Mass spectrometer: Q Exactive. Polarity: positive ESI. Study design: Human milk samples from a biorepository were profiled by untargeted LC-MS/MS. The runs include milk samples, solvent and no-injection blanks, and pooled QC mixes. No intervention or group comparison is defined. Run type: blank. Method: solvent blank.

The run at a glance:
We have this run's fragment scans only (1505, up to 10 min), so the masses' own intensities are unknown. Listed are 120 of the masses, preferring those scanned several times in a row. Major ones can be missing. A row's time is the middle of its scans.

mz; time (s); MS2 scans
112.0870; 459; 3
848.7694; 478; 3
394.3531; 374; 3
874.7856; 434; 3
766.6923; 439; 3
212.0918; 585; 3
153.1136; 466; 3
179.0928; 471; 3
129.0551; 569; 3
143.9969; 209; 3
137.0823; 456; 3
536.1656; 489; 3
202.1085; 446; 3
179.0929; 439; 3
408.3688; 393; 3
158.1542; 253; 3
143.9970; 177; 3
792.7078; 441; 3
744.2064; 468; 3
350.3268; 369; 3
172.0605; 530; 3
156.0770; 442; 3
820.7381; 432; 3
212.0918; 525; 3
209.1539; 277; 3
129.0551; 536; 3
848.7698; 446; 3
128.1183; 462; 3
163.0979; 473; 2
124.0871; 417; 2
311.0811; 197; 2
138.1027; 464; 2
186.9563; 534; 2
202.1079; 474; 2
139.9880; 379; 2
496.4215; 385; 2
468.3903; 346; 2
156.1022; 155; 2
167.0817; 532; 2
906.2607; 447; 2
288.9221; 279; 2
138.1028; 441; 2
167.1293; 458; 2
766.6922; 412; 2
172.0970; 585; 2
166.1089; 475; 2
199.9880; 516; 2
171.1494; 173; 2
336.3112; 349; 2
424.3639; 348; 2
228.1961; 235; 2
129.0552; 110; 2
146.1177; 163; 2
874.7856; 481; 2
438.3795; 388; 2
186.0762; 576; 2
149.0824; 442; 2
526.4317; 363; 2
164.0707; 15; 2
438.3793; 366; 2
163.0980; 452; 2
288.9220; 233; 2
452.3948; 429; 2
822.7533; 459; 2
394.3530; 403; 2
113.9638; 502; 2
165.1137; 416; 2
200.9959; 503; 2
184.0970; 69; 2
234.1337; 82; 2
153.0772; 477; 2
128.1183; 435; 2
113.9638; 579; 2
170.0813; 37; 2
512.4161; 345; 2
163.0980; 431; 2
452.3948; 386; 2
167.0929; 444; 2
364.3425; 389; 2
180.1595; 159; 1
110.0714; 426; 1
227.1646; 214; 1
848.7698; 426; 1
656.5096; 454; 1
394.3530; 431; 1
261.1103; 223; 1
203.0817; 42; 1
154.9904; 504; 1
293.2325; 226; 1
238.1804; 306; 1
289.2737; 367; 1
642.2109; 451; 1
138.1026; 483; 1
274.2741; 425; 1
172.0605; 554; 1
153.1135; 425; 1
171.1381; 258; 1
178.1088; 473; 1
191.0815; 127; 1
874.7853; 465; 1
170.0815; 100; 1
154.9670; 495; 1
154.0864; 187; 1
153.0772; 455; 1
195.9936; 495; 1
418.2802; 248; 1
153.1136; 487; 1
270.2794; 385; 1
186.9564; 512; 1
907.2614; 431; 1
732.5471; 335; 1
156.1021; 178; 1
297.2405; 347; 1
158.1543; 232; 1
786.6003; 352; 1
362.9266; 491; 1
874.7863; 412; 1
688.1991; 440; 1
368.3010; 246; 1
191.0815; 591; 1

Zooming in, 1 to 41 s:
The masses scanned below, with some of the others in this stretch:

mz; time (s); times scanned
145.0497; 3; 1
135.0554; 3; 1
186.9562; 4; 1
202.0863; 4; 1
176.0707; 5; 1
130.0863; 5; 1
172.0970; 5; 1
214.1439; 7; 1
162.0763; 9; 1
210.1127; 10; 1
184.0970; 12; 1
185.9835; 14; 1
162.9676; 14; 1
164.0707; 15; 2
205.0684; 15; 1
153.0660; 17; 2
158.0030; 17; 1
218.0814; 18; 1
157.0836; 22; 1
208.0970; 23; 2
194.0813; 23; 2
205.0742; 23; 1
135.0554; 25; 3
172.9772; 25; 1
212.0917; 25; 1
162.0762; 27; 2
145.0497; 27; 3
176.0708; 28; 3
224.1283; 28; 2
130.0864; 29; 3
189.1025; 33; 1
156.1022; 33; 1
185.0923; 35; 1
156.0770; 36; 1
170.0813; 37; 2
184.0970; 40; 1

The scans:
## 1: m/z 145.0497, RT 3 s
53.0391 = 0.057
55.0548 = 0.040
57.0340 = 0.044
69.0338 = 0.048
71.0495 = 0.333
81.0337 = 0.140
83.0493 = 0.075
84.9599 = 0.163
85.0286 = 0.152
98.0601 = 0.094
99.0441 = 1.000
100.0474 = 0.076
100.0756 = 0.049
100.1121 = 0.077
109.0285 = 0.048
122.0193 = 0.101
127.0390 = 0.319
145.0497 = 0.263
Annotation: The ion is C6H9O4+.
Peaks:
  53.0391: C4H5+
  55.0548: C4H7+
  57.0340: C3H5O+
  69.0338: C4H5O+
  71.0495: C4H7O+
  81.0337: C5H5O+
  83.0493: C5H7O+
  85.0286: C4H5O2+
  99.0441: C5H7O2+
  109.0285: C6H5O2+
  127.0390: C6H7O3+
  145.0497: precursor

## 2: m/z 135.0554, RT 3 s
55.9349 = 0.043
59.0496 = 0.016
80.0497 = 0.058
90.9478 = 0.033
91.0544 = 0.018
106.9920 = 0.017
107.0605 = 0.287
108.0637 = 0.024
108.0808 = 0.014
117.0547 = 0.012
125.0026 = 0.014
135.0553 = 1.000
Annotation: The ion is C7H7N2O+.
Peaks:
  80.0497: C5H6N+
  107.0605: C6H7N2+
  135.0553: precursor

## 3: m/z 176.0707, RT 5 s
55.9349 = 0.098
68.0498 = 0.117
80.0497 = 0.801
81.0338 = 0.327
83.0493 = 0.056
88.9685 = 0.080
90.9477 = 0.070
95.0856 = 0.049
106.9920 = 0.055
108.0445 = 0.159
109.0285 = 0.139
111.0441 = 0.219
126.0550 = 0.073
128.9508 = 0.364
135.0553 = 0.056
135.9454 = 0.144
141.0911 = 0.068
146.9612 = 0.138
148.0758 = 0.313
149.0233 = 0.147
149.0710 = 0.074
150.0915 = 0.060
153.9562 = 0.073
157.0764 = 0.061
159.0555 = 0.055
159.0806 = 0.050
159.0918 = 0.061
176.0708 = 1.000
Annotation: The ion is C10H10NO2+. Possibly formed in the source.
Peaks:
  68.0498: C4H6N+
  80.0497: C5H6N+
  81.0338: C5H5O+
  83.0493: C5H7O+
  108.0445: C6H6NO+
  109.0285: C6H5O2+
  111.0441: C6H7O2+
  126.0550: C6H8NO2+
  148.0758: C9H10NO+
  176.0708: precursor

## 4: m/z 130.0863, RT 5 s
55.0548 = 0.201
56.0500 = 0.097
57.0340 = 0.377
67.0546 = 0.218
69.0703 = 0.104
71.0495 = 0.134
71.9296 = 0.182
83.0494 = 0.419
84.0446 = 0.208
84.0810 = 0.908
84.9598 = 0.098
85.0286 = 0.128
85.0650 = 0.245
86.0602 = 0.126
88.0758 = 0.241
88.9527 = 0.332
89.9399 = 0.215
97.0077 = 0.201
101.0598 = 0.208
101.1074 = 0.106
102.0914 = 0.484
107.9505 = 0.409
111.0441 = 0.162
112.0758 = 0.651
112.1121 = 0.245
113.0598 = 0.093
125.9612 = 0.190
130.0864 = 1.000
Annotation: The ion is C6H12NO2+.
Peaks:
  55.0548: C4H7+
  56.0500: C3H6N+
  57.0340: C3H5O+
  67.0546: C5H7+
  69.0703: C5H9+
  71.0495: C4H7O+
  83.0494: C5H7O+
  84.0446: C4H6NO+
  84.0810: C5H10N+
  85.0286: C4H5O2+
  85.0650: C5H9O+
  86.0602: C4H8NO+
  88.0758: C4H10NO+
  101.0598: C5H9O2+
  102.0914: C5H12NO+
  112.0758: C6H10NO+
  113.0598: C6H9O2+
  130.0864: precursor

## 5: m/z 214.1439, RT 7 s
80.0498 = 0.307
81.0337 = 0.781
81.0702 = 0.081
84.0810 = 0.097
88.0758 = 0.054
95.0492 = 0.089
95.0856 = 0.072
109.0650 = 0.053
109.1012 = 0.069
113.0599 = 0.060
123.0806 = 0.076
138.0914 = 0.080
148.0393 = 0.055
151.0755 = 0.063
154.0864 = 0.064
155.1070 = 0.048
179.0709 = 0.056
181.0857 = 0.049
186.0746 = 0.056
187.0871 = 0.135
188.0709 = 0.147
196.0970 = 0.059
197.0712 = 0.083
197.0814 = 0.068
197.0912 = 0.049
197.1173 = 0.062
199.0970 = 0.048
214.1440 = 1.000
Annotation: The ion is C11H20NO3+.
Candidates for C11H16O3 [M+NH4]+, with the chance of each:
  0.23 CC(C)COC(=O)CCc1ccco1
  0.77 something else
Peaks:
  80.0498: C5H6N+
  81.0337: C5H5O+
  81.0702: C6H9+
  84.0810: C5H10N+
  88.0758: C4H10NO+
  95.0492: C6H7O+
  95.0856: C7H11+
  109.0650: C7H9O+
  109.1012: C8H13+
  113.0599: C6H9O2+
  123.0806: C8H11O+
  138.0914: C8H12NO+
  151.0755: C9H11O2+
  154.0864: C8H12NO2+
  155.1070: C9H15O2+
  197.1173: C11H17O3+
  214.1440: precursor

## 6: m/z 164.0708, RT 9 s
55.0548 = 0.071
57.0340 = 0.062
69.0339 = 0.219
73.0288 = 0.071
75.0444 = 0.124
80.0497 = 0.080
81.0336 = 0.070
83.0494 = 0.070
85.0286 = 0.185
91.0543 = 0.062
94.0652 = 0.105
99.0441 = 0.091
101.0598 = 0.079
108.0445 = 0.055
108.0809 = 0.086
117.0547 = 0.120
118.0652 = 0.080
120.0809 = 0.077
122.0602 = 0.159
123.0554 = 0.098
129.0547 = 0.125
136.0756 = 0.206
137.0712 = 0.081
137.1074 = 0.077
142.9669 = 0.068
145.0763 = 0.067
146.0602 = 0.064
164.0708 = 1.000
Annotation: The ion is C9H10NO2+.
Peaks:
  55.0548: C4H7+
  57.0340: C3H5O+
  69.0339: C4H5O+
  73.0288: C3H5O2+
  75.0444: C3H7O2+
  80.0497: C5H6N+
  81.0336: C5H5O+
  83.0494: C5H7O+
  85.0286: C4H5O2+
  91.0543: C7H7+
  94.0652: C6H8N+
  99.0441: C5H7O2+
  108.0445: C6H6NO+
  108.0809: C7H10N+
  118.0652: C8H8N+
  120.0809: C8H10N+
  122.0602: C7H8NO+
  136.0756: C8H10NO+
  146.0602: C9H8NO+
  164.0708: precursor

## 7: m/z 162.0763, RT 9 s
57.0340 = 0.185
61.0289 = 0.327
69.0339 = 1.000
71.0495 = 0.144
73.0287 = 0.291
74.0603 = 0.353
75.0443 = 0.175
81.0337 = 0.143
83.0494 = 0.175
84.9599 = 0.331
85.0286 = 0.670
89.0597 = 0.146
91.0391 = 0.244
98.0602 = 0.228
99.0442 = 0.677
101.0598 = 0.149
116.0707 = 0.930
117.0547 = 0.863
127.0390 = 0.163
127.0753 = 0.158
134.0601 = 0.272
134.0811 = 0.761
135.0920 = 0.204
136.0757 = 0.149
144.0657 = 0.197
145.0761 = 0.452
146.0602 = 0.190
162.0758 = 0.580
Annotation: The ion is C6H12NO4+.
Peaks:
  57.0340: C3H5O+
  61.0289: C2H5O2+
  69.0339: C4H5O+
  71.0495: C4H7O+
  73.0287: C3H5O2+
  74.0603: C3H8NO+
  75.0443: C3H7O2+
  81.0337: C5H5O+
  83.0494: C5H7O+
  85.0286: C4H5O2+
  89.0597: C4H9O2+
  91.0391: C3H7O3+
  98.0602: C5H8NO+
  99.0442: C5H7O2+
  101.0598: C5H9O2+
  116.0707: C5H10NO2+
  117.0547: C5H9O3+
  127.0390: C6H7O3+
  134.0811: C5H12NO3+
  144.0657: C6H10NO3+
  162.0758: precursor

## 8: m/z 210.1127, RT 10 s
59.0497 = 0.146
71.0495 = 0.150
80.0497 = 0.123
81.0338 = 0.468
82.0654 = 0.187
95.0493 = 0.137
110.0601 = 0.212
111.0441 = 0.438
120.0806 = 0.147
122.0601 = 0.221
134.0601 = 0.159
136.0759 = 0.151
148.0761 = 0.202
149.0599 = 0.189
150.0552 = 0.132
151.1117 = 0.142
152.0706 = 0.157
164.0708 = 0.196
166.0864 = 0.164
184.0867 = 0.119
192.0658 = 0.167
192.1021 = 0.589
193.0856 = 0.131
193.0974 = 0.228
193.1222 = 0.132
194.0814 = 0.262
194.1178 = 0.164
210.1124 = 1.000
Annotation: The ion is C11H16NO3+.
Peaks:
  59.0497: C3H7O+
  71.0495: C4H7O+
  80.0497: C5H6N+
  81.0338: C5H5O+
  82.0654: C5H8N+
  95.0493: C6H7O+
  110.0601: C6H8NO+
  111.0441: C6H7O2+
  120.0806: C8H10N+
  122.0601: C7H8NO+
  134.0601: C8H8NO+
  136.0759: C8H10NO+
  148.0761: C9H10NO+
  149.0599: C9H9O2+
  150.0552: C8H8NO2+
  151.1117: C10H15O+
  152.0706: C8H10NO2+
  164.0708: C9H10NO2+
  166.0864: C9H12NO2+
  192.1021: C11H14NO2+
  193.0856: C11H13O3+
  194.0814: C10H12NO3+
  210.1124: precursor

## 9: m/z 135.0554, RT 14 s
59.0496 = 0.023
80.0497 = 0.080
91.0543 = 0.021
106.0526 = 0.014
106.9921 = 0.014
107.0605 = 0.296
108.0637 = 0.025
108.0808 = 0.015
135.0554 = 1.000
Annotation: The ion is C7H7N2O+.
Peaks:
  80.0497: C5H6N+
  107.0605: C6H7N2+
  135.0554: precursor

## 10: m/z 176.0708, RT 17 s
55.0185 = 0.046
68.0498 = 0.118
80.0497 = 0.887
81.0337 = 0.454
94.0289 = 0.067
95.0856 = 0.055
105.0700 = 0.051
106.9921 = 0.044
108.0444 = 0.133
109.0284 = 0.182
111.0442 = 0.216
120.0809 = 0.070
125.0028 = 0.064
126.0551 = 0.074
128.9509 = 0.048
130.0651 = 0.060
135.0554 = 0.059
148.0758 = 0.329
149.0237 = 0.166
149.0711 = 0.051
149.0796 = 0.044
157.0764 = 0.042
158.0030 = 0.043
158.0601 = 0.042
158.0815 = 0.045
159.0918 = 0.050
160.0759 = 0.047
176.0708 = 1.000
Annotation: Ion formula probably C10H10NO2+.
Peaks:
  55.0185: C3H3O+
  68.0498: C4H6N+
  80.0497: C5H6N+
  81.0337: C5H5O+
  94.0289: C5H4NO+
  105.0700: C8H9+
  108.0444: C6H6NO+
  109.0284: C6H5O2+
  111.0442: C6H7O2+
  120.0809: C8H10N+
  126.0551: C6H8NO2+
  130.0651: C9H8N+
  148.0758: C9H10NO+
  158.0601: C10H8NO+
  176.0708: precursor

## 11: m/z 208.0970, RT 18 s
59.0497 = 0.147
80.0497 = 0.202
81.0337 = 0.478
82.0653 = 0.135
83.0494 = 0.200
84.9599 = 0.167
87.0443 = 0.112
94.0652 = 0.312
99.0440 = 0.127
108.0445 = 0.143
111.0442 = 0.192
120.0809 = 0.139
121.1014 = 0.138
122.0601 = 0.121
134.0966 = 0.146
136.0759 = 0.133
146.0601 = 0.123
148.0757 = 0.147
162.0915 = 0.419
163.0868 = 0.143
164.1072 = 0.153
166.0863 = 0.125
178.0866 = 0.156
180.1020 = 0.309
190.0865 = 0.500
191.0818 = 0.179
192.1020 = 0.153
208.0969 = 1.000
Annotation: The ion is C11H14NO3+.
Peaks:
  59.0497: C3H7O+
  80.0497: C5H6N+
  81.0337: C5H5O+
  82.0653: C5H8N+
  83.0494: C5H7O+
  87.0443: C4H7O2+
  94.0652: C6H8N+
  99.0440: C5H7O2+
  108.0445: C6H6NO+
  111.0442: C6H7O2+
  120.0809: C8H10N+
  121.1014: C9H13+
  122.0601: C7H8NO+
  134.0966: C9H12N+
  136.0759: C8H10NO+
  146.0601: C9H8NO+
  148.0757: C9H10NO+
  162.0915: C10H12NO+
  164.1072: C10H14NO+
  166.0863: C9H12NO2+
  178.0866: C10H12NO2+
  180.1020: C10H14NO2+
  190.0865: C11H12NO2+
  208.0969: precursor

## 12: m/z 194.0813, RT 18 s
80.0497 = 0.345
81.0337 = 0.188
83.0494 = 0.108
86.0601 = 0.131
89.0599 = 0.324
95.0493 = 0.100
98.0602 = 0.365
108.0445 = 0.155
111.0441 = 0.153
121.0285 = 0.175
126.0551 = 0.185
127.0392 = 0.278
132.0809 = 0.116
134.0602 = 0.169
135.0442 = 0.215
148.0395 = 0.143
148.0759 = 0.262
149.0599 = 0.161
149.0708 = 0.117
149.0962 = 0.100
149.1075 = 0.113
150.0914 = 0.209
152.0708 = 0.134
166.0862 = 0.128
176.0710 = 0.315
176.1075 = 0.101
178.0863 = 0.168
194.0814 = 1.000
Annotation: The ion is C10H12NO3+.
Peaks:
  80.0497: C5H6N+
  81.0337: C5H5O+
  83.0494: C5H7O+
  86.0601: C4H8NO+
  89.0599: C4H9O2+
  95.0493: C6H7O+
  98.0602: C5H8NO+
  108.0445: C6H6NO+
  111.0441: C6H7O2+
  121.0285: C7H5O2+
  126.0551: C6H8NO2+
  127.0392: C6H7O3+
  132.0809: C9H10N+
  134.0602: C8H8NO+
  135.0442: C8H7O2+
  148.0395: C8H6NO2+
  148.0759: C9H10NO+
  149.0599: C9H9O2+
  150.0914: C9H12NO+
  152.0708: C8H10NO2+
  166.0862: C9H12NO2+
  176.0710: C10H10NO2+
  194.0814: precursor

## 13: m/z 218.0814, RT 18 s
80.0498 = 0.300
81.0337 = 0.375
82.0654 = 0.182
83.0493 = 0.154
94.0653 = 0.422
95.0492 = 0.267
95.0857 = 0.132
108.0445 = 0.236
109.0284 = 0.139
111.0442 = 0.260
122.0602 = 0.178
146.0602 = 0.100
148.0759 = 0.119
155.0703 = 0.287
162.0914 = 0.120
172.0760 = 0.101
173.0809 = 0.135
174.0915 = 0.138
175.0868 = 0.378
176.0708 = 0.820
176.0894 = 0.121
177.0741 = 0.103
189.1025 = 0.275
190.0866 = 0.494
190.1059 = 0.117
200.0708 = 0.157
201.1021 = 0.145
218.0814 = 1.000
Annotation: The ion is C12H12NO3+.
Peaks:
  80.0498: C5H6N+
  81.0337: C5H5O+
  82.0654: C5H8N+
  83.0493: C5H7O+
  94.0653: C6H8N+
  95.0492: C6H7O+
  108.0445: C6H6NO+
  109.0284: C6H5O2+
  111.0442: C6H7O2+
  122.0602: C7H8NO+
  146.0602: C9H8NO+
  148.0759: C9H10NO+
  162.0914: C10H12NO+
  172.0760: C11H10NO+
  174.0915: C11H12NO+
  176.0708: C10H10NO2+
  190.0866: C11H12NO2+
  200.0708: C12H10NO2+
  218.0814: precursor

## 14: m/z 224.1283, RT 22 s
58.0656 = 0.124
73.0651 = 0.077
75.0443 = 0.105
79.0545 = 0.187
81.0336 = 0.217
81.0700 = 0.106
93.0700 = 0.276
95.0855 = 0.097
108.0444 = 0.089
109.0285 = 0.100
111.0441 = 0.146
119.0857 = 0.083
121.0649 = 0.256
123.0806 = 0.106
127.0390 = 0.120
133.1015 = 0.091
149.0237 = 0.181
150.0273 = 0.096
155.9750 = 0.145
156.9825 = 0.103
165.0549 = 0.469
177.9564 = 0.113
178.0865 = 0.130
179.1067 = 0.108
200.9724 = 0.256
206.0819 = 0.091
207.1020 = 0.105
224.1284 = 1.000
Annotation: The ion is C12H18NO3+.
Peaks:
  58.0656: C3H8N+
  73.0651: C4H9O+
  75.0443: C3H7O2+
  79.0545: C6H7+
  81.0336: C5H5O+
  81.0700: C6H9+
  93.0700: C7H9+
  95.0855: C7H11+
  108.0444: C6H6NO+
  109.0285: C6H5O2+
  111.0441: C6H7O2+
  119.0857: C9H11+
  121.0649: C8H9O+
  123.0806: C8H11O+
  127.0390: C6H7O3+
  133.1015: C10H13+
  165.0549: C9H9O3+
  178.0865: C10H12NO2+
  179.1067: C11H15O2+
  207.1020: C12H15O3+
  224.1284: precursor

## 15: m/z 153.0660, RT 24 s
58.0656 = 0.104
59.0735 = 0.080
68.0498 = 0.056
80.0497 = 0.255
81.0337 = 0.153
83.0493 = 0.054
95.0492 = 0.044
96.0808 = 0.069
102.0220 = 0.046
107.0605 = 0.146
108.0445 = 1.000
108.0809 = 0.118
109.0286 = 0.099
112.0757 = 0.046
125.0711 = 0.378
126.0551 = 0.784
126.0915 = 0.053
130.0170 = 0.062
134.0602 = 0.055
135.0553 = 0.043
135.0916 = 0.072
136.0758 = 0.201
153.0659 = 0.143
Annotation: Likely formula C7H8N2O2 ([M+H]+, ion C7H9N2O2+).
Peaks:
  68.0498: C4H6N+
  80.0497: C5H6N+
  81.0337: C5H5O+
  83.0493: C5H7O+
  95.0492: C6H7O+
  107.0605: C6H7N2+
  108.0445: C6H6NO+
  109.0286: C6H5O2+
  125.0711: C6H9N2O+
  126.0551: C6H8NO2+
  135.0553: C7H7N2O+
  153.0659: precursor

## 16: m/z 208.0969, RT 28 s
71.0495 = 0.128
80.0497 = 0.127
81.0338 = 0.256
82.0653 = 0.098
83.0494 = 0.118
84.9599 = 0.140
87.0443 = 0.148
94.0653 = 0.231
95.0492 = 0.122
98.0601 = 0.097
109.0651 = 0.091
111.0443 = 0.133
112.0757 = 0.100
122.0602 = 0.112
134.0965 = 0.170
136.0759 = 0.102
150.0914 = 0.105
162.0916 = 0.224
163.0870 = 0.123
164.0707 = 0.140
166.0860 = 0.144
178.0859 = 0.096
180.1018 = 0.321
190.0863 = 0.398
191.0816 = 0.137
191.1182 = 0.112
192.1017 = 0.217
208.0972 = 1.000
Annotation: The ion is C11H14NO3+.
Peaks:
  71.0495: C4H7O+
  80.0497: C5H6N+
  81.0338: C5H5O+
  82.0653: C5H8N+
  83.0494: C5H7O+
  87.0443: C4H7O2+
  94.0653: C6H8N+
  95.0492: C6H7O+
  98.0601: C5H8NO+
  109.0651: C7H9O+
  111.0443: C6H7O2+
  112.0757: C6H10NO+
  122.0602: C7H8NO+
  134.0965: C9H12N+
  136.0759: C8H10NO+
  150.0914: C9H12NO+
  162.0916: C10H12NO+
  164.0707: C9H10NO2+
  166.0860: C9H12NO2+
  178.0859: C10H12NO2+
  180.1018: C10H14NO2+
  190.0863: C11H12NO2+
  208.0972: precursor

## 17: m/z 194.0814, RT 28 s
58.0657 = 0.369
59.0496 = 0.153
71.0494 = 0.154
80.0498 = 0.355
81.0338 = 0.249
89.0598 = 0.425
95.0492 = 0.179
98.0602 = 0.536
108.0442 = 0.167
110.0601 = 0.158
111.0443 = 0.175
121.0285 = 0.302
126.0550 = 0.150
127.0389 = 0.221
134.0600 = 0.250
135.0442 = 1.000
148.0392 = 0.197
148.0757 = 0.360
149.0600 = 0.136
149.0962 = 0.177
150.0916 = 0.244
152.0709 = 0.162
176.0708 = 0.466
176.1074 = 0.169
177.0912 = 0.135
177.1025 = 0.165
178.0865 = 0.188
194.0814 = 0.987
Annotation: The ion is C10H12NO3+.
Peaks:
  58.0657: C3H8N+
  59.0496: C3H7O+
  71.0494: C4H7O+
  80.0498: C5H6N+
  81.0338: C5H5O+
  89.0598: C4H9O2+
  95.0492: C6H7O+
  98.0602: C5H8NO+
  108.0442: C6H6NO+
  110.0601: C6H8NO+
  111.0443: C6H7O2+
  121.0285: C7H5O2+
  126.0550: C6H8NO2+
  127.0389: C6H7O3+
  134.0600: C8H8NO+
  135.0442: C8H7O2+
  148.0392: C8H6NO2+
  148.0757: C9H10NO+
  149.0600: C9H9O2+
  150.0916: C9H12NO+
  152.0709: C8H10NO2+
  176.0708: C10H10NO2+
  194.0814: precursor

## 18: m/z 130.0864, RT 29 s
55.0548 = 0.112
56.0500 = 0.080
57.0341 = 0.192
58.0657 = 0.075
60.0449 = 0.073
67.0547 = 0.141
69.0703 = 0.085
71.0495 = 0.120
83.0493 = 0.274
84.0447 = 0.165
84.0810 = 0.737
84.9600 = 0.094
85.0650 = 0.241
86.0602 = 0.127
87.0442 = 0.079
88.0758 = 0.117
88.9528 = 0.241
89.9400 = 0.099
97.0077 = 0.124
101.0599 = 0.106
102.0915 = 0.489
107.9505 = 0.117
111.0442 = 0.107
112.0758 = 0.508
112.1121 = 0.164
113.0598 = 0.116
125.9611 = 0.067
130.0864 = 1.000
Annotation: Likely formula C6H11NO2 ([M+H]+, ion C6H12NO2+).
Peaks:
  55.0548: C4H7+
  56.0500: C3H6N+
  57.0341: C3H5O+
  58.0657: C3H8N+
  60.0449: C2H6NO+
  67.0547: C5H7+
  69.0703: C5H9+
  71.0495: C4H7O+
  83.0493: C5H7O+
  84.0447: C4H6NO+
  84.0810: C5H10N+
  85.0650: C5H9O+
  86.0602: C4H8NO+
  87.0442: C4H7O2+
  88.0758: C4H10NO+
  101.0599: C5H9O2+
  102.0915: C5H12NO+
  112.0758: C6H10NO+
  113.0598: C6H9O2+
  130.0864: precursor

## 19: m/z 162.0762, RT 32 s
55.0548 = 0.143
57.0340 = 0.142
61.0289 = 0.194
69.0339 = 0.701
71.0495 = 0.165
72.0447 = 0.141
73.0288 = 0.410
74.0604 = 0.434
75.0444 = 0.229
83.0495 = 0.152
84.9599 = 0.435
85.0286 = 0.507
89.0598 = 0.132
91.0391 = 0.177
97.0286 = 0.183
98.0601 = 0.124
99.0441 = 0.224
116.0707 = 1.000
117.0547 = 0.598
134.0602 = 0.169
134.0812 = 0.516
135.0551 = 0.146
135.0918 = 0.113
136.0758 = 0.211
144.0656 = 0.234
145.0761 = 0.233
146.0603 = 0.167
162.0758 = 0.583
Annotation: The ion is C6H12NO4+.
Peaks:
  55.0548: C4H7+
  57.0340: C3H5O+
  61.0289: C2H5O2+
  69.0339: C4H5O+
  71.0495: C4H7O+
  72.0447: C3H6NO+
  73.0288: C3H5O2+
  74.0604: C3H8NO+
  75.0444: C3H7O2+
  83.0495: C5H7O+
  85.0286: C4H5O2+
  89.0598: C4H9O2+
  91.0391: C3H7O3+
  97.0286: C5H5O2+
  98.0601: C5H8NO+
  99.0441: C5H7O2+
  116.0707: C5H10NO2+
  117.0547: C5H9O3+
  134.0812: C5H12NO3+
  144.0656: C6H10NO3+
  162.0758: precursor

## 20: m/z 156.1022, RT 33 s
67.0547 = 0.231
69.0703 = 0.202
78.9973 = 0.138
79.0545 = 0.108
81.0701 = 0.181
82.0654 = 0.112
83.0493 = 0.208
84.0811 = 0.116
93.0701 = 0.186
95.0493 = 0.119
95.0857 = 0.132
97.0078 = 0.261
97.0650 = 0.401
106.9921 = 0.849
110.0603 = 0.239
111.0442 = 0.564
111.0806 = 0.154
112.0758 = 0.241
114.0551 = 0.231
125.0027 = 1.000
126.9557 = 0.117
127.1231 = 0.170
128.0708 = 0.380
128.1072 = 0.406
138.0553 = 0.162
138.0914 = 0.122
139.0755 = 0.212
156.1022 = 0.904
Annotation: Likely formula C8H13NO2 ([M+H]+, ion C8H14NO2+).
Peaks:
  67.0547: C5H7+
  69.0703: C5H9+
  79.0545: C6H7+
  81.0701: C6H9+
  82.0654: C5H8N+
  83.0493: C5H7O+
  84.0811: C5H10N+
  93.0701: C7H9+
  95.0493: C6H7O+
  95.0857: C7H11+
  97.0650: C6H9O+
  110.0603: C6H8NO+
  111.0442: C6H7O2+
  111.0806: C7H11O+
  112.0758: C6H10NO+
  114.0551: C5H8NO2+
  128.0708: C6H10NO2+
  128.1072: C7H14NO+
  138.0914: C8H12NO+
  139.0755: C8H11O2+
  156.1022: precursor

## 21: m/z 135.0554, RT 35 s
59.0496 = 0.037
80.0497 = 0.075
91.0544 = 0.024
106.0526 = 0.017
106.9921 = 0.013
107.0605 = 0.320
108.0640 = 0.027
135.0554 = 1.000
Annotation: The ion is C7H7N2O+.
Peaks:
  80.0497: C5H6N+
  107.0605: C6H7N2+
  135.0554: precursor

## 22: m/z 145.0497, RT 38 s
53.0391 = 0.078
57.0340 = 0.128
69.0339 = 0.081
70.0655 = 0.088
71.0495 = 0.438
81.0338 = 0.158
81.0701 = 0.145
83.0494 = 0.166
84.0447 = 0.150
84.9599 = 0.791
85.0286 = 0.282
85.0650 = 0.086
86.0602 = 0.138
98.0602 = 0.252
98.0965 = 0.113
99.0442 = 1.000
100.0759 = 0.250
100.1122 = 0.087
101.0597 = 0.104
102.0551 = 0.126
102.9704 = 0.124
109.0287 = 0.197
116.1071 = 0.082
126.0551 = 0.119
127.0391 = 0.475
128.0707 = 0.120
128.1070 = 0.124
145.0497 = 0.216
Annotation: The ion is C6H9O4+.
Peaks:
  53.0391: C4H5+
  57.0340: C3H5O+
  69.0339: C4H5O+
  71.0495: C4H7O+
  81.0338: C5H5O+
  83.0494: C5H7O+
  85.0286: C4H5O2+
  99.0442: C5H7O2+
  101.0597: C5H9O2+
  109.0287: C6H5O2+
  127.0391: C6H7O3+
  145.0497: precursor

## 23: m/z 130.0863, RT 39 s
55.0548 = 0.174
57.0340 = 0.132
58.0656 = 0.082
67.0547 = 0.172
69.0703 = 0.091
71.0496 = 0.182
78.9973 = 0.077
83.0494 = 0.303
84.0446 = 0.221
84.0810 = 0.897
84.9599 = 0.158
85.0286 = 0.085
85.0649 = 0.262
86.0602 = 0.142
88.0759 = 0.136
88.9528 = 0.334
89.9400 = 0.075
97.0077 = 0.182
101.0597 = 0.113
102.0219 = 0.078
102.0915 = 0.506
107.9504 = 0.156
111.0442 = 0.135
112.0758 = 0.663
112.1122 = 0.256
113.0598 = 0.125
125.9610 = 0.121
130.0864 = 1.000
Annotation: The ion is C6H12NO2+.
Peaks:
  55.0548: C4H7+
  57.0340: C3H5O+
  58.0656: C3H8N+
  67.0547: C5H7+
  69.0703: C5H9+
  71.0496: C4H7O+
  83.0494: C5H7O+
  84.0446: C4H6NO+
  84.0810: C5H10N+
  85.0286: C4H5O2+
  85.0649: C5H9O+
  86.0602: C4H8NO+
  88.0759: C4H10NO+
  101.0597: C5H9O2+
  102.0915: C5H12NO+
  112.0758: C6H10NO+
  113.0598: C6H9O2+
  130.0864: precursor

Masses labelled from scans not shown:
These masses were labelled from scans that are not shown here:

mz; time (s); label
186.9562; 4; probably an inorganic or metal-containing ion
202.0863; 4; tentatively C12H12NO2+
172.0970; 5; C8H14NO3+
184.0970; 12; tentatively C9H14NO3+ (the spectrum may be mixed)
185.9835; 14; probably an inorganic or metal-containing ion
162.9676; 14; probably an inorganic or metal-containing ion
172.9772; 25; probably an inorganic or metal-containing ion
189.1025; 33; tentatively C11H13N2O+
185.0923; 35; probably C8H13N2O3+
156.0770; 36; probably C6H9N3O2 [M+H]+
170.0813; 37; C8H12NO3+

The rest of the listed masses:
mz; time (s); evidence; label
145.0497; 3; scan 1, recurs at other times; C6H9O4+ (perhaps background, or a peak's tail)
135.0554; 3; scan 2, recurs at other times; C7H7N2O+ (perhaps background, or a peak's tail)
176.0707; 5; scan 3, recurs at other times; probably C10H10NO2+ (perhaps background, or a peak's tail)
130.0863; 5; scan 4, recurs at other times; C6H12NO2+ (perhaps background, or a peak's tail)
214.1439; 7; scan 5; C11H20NO3+
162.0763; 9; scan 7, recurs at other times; C6H12NO4+ (perhaps background, or a peak's tail)
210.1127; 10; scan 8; C11H16NO3+
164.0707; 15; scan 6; C9H10NO2+
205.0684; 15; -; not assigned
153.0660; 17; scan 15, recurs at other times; probably C7H8N2O2 [M+H]+ (perhaps background, or a peak's tail)
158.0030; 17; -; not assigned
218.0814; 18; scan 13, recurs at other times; C12H12NO3+ (perhaps background, or a peak's tail)
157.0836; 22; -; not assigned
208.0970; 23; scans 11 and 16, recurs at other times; C11H14NO3+ (perhaps background, or a peak's tail)
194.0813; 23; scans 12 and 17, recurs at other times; C10H12NO3+ (perhaps background, or a peak's tail)
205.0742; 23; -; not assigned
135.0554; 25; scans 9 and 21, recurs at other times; C7H7N2O+ (perhaps background, or a peak's tail)
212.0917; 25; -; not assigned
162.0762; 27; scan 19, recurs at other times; C6H12NO4+ (perhaps background, or a peak's tail)
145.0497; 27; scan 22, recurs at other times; C6H9O4+ (perhaps background, or a peak's tail)
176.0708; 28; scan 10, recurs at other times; tentatively C10H10NO2+ (perhaps background, or a peak's tail)
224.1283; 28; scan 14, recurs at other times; C12H18NO3+ (perhaps background, or a peak's tail)
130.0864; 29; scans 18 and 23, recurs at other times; probably C6H11NO2 [M+H]+ (perhaps background, or a peak's tail)
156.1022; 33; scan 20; probably C8H13NO2 [M+H]+
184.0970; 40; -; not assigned